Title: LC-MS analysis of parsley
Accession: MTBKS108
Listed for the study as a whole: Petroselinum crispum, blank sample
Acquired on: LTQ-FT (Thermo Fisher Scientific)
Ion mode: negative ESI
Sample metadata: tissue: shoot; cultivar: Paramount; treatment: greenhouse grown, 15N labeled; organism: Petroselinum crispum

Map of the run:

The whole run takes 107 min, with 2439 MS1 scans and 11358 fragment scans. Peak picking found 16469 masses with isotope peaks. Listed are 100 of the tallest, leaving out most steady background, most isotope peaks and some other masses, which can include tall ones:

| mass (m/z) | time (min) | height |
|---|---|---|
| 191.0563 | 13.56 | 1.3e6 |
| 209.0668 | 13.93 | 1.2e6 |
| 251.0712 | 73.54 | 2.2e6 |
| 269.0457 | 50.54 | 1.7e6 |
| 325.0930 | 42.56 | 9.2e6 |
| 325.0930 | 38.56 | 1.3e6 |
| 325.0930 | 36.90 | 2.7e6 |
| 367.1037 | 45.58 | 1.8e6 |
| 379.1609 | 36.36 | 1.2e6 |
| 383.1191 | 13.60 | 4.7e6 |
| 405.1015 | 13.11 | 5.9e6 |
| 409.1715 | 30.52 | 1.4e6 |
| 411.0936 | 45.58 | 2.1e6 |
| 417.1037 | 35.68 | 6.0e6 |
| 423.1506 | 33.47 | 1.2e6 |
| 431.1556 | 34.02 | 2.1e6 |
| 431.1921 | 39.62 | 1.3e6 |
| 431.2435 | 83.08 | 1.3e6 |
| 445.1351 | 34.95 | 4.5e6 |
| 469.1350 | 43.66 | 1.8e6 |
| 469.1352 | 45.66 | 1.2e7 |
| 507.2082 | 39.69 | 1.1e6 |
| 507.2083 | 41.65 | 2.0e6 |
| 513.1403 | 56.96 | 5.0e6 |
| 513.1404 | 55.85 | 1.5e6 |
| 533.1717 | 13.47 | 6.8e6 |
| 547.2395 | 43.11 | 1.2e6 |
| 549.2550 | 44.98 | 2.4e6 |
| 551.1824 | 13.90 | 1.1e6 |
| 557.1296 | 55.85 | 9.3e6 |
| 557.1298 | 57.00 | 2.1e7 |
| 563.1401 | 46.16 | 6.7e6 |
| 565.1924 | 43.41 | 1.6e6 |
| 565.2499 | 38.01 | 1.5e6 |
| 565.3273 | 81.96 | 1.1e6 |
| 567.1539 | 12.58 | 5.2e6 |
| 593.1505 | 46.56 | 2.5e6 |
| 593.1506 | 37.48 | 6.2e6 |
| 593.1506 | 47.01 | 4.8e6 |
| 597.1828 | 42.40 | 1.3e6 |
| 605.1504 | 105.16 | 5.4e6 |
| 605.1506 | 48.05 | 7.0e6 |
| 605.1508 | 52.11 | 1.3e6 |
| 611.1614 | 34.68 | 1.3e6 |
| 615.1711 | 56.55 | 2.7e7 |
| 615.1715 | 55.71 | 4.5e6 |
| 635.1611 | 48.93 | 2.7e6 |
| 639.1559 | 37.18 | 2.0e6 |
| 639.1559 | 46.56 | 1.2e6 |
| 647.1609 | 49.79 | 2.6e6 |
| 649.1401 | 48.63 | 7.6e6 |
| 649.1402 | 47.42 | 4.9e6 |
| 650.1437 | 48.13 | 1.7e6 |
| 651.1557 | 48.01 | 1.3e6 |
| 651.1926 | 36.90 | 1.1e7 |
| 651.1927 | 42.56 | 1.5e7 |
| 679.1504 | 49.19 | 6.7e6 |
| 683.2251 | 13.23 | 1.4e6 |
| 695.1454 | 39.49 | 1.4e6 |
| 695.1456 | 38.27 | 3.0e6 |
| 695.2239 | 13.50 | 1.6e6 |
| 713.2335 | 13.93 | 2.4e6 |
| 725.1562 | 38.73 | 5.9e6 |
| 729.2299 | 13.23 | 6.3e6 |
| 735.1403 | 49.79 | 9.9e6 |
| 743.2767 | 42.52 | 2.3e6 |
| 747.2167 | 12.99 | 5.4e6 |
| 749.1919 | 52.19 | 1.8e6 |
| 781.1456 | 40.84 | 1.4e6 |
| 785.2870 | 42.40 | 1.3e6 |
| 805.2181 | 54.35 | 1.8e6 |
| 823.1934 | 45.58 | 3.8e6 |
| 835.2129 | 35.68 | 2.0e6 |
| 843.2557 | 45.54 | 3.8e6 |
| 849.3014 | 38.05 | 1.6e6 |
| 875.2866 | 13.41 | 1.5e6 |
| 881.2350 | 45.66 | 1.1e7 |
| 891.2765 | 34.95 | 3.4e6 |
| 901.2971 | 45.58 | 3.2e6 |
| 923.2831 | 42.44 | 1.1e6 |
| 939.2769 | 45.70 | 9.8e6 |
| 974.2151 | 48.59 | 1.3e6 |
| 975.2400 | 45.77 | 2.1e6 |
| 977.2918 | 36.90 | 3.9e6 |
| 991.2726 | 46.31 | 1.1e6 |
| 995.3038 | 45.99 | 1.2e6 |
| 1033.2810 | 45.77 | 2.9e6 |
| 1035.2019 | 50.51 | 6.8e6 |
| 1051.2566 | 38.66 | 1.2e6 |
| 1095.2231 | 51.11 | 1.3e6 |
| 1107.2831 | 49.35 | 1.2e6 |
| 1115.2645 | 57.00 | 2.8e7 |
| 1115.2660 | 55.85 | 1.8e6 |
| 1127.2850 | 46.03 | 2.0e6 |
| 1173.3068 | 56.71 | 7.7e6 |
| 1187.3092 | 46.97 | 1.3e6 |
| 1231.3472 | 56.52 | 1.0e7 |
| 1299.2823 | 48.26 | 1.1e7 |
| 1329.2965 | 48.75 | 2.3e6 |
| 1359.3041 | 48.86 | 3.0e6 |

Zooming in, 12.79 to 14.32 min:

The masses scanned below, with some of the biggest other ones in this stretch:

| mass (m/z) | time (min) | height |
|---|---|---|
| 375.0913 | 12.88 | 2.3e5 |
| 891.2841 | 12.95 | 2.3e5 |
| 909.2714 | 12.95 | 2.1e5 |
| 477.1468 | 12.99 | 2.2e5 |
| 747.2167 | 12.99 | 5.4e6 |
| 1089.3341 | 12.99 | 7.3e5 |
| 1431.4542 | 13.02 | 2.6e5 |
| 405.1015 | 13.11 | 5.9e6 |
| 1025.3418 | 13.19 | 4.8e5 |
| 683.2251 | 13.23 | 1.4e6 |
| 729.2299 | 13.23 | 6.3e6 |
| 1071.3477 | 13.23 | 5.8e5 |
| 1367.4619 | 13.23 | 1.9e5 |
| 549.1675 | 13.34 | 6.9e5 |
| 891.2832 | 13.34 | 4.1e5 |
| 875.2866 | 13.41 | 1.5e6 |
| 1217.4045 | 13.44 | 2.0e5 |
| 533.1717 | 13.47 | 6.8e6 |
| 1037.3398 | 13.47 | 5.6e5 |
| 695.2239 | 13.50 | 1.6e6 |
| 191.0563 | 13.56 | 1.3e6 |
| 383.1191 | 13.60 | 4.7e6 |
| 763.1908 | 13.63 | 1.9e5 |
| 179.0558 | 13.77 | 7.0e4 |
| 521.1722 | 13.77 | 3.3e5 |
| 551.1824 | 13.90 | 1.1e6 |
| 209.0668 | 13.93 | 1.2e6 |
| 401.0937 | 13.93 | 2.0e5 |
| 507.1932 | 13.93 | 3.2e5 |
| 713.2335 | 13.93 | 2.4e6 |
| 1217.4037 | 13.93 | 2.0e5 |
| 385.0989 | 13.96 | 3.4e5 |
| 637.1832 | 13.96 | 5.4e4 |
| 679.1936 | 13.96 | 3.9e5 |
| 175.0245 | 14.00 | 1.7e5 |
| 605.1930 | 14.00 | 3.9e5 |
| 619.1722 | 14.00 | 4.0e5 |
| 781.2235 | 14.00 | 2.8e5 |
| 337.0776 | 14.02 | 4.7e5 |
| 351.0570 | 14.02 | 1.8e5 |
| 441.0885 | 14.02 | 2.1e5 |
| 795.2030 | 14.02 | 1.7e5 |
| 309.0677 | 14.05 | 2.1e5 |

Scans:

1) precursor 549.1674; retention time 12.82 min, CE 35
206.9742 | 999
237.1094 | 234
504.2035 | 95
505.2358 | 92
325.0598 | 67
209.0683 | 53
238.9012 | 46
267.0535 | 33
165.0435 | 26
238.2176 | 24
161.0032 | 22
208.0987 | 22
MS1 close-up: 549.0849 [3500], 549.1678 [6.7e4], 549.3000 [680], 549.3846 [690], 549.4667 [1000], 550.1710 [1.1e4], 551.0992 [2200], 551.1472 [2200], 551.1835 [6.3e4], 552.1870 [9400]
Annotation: Tentative composition C19H33O18-. This scan alone may not settle the call. Much of the strong signal is not assigned to this ion.

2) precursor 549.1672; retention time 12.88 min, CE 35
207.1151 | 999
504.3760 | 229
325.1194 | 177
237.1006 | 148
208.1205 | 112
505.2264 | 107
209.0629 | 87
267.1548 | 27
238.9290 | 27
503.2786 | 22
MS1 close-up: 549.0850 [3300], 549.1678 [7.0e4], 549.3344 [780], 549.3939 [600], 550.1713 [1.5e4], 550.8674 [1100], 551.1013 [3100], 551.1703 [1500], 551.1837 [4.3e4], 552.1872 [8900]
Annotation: Tentative composition C19H33O18-. This scan alone may not settle the call. Much of the strong signal is not assigned to this ion.

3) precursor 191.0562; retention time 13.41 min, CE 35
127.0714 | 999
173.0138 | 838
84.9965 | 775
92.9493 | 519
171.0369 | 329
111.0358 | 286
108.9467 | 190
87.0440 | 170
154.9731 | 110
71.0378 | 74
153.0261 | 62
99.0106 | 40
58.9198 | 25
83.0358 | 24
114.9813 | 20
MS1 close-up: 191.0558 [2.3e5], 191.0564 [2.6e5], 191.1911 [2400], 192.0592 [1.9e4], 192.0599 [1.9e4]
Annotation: Tentative composition C7H11O6-. Much of the strong signal is not assigned to this ion. The spectrum may be mixed.

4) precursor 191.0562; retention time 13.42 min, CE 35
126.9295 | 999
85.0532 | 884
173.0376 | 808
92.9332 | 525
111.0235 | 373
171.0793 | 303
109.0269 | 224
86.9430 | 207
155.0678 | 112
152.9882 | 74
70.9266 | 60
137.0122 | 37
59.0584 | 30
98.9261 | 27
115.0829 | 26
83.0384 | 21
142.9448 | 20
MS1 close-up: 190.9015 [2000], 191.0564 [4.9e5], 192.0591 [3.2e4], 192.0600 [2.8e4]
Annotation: Tentative composition C7H11O6-. Much of the strong signal is not assigned to this ion.

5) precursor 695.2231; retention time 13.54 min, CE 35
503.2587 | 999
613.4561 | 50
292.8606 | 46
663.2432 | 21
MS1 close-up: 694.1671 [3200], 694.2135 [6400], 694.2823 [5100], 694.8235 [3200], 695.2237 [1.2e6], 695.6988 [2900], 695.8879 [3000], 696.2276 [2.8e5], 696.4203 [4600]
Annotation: Ranked ion formulas (unconfirmed): C29H45O15P2- 0.54. The first would be C29H46O15P2 as [M-H]-.

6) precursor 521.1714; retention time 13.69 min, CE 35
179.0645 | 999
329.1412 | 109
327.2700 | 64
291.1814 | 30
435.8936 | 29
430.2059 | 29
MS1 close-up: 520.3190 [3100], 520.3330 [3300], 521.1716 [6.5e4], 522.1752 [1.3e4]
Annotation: Ranked ion formulas (unconfirmed): C29H27F2N2O3S- 0.42.

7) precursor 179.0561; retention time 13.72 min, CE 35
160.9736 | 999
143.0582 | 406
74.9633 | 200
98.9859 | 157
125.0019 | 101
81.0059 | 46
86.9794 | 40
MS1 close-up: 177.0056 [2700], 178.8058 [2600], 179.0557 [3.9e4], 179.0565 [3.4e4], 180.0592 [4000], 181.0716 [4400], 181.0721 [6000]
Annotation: Tentative composition C6H11O6-. Much of the strong signal is not assigned to this ion. The spectrum may be mixed.

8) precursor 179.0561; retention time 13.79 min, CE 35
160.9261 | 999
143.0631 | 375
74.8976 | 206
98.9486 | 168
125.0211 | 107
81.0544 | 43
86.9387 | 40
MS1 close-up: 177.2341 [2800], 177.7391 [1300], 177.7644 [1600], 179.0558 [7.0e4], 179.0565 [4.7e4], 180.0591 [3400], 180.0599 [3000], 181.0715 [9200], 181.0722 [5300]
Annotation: Tentative composition C6H11O6-. Much of the strong signal is not assigned to this ion.

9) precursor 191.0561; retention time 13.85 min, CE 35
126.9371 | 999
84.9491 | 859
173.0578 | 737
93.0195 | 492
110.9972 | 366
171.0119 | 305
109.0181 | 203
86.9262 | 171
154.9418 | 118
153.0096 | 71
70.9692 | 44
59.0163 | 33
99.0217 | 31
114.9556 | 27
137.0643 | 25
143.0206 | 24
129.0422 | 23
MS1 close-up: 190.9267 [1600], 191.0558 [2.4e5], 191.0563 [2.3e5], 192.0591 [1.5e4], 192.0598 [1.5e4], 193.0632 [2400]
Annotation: Tentative composition C7H11O6-. Much of the strong signal is not assigned to this ion. The spectrum may be mixed.

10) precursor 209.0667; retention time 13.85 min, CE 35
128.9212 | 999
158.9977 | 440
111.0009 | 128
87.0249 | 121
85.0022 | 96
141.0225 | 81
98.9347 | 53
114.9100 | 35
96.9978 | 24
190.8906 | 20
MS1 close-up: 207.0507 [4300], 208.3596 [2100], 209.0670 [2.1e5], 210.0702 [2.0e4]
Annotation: Tentative composition C7H13O7-. This scan alone may not settle the call. Much of the strong signal is not assigned to this ion.

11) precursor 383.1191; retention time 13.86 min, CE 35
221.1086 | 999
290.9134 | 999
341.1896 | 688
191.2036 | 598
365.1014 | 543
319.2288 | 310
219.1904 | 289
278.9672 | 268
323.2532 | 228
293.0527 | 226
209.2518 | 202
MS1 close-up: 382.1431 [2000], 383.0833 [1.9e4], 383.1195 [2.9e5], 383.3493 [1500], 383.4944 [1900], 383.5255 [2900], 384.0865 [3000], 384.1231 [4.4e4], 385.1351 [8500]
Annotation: The ion is C14H23O12-. Another ion of the same compound would help confirm this. Much of the strong signal is not assigned to this ion.

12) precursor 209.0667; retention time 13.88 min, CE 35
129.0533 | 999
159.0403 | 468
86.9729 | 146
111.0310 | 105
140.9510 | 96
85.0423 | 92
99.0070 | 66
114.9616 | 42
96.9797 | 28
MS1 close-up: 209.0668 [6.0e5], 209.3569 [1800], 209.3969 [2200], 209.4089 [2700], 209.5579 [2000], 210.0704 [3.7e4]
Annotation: Tentative composition C7H13O7-. Another ion of the same compound would help confirm this. Much of the strong signal is not assigned to this ion.

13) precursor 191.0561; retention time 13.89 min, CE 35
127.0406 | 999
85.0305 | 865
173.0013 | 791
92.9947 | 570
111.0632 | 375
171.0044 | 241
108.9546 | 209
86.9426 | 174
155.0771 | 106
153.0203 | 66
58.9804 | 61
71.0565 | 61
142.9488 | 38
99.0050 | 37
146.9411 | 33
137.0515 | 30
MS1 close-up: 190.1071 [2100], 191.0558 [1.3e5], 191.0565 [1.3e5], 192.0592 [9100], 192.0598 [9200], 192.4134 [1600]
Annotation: [M-H]- of C7H12O6; a weak lead is Quinic acid, O=C(O)C1(O)CC(O)C(O)C(O)C1 or something close to it. Much of the strong signal is not assigned to this ion. The spectrum may be mixed.

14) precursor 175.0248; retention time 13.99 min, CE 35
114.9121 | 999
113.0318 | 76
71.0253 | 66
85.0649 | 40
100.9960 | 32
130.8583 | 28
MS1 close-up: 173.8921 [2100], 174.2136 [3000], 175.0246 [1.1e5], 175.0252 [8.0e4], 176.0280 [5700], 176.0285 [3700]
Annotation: Tentative composition C6H7O6-. This scan alone may not settle the call. Much of the strong signal is not assigned to this ion.

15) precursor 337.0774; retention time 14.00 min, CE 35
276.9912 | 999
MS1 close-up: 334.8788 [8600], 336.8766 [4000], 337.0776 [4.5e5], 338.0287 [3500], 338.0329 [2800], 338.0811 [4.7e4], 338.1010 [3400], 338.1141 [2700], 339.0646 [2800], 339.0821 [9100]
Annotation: Tentative composition C12H17O11-. This scan alone may not settle the call. Much of the strong signal is not assigned to this ion.

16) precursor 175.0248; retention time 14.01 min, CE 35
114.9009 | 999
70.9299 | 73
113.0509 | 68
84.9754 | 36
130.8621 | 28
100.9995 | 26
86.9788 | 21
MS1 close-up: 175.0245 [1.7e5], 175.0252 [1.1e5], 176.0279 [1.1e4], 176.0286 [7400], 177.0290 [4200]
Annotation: Tentative composition C6H7O6-. This scan alone may not settle the call. Much of the strong signal is not assigned to this ion.

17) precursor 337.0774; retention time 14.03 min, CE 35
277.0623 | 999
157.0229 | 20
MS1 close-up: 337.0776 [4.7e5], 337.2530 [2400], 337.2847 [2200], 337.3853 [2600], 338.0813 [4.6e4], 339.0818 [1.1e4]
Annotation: Tentative composition C12H17O11-. Much of the strong signal is not assigned to this ion.

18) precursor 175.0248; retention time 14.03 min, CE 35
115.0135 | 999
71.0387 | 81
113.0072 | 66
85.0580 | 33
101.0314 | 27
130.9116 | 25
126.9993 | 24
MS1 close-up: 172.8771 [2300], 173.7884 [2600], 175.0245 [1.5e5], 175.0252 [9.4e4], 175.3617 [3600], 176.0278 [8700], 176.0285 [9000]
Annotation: Tentative composition C6H7O6-. This scan alone may not settle the call. Much of the strong signal is not assigned to this ion.

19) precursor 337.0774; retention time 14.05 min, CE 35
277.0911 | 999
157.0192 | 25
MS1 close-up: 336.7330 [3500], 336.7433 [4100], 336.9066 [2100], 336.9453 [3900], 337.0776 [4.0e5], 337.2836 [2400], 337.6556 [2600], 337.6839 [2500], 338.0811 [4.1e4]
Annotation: Tentative composition C12H17O11-. This scan alone may not settle the call.

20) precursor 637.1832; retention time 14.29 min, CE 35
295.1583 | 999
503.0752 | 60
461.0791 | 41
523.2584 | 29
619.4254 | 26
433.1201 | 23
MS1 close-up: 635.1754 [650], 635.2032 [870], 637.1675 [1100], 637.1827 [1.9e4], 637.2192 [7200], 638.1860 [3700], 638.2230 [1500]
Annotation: Ranked ion formulas (unconfirmed): C35H29N2O10- 0.39.

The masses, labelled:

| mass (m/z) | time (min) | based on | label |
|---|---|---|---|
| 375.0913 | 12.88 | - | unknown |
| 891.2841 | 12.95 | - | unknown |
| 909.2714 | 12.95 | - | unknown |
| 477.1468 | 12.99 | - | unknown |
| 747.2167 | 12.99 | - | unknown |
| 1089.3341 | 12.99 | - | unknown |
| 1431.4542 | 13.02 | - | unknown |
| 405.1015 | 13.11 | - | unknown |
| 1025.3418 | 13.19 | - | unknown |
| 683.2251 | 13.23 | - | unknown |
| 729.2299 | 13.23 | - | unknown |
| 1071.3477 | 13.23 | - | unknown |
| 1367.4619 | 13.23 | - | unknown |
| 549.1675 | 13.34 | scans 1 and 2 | tentatively C19H33O18- (the spectrum may be mixed) |
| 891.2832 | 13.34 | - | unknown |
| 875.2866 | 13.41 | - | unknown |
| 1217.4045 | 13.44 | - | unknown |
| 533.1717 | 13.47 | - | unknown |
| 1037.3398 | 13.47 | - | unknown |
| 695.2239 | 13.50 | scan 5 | unknown |
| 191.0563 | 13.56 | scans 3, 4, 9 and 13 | tentatively Quinic acid or an isomer, C7H12O6 [M-H]- (the spectrum may be mixed) |
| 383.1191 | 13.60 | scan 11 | probably C14H23O12- (the spectrum may be mixed) |
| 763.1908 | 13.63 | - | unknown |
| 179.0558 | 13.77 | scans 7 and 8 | tentatively C6H11O6- (the spectrum may be mixed) |
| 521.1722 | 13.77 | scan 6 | unknown |
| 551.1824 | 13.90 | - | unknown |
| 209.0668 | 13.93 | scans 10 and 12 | tentatively C7H13O7- (the spectrum may be mixed) |
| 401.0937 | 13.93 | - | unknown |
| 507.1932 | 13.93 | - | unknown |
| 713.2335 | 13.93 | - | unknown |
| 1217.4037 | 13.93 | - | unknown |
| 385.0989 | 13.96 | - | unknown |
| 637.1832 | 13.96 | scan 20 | unknown |
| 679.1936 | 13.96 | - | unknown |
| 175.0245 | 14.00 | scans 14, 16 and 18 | tentatively C6H7O6- (the spectrum may be mixed) |
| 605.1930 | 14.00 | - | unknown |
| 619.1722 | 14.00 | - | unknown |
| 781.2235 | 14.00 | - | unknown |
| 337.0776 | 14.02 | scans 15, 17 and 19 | tentatively C12H17O11- (the spectrum may be mixed) |
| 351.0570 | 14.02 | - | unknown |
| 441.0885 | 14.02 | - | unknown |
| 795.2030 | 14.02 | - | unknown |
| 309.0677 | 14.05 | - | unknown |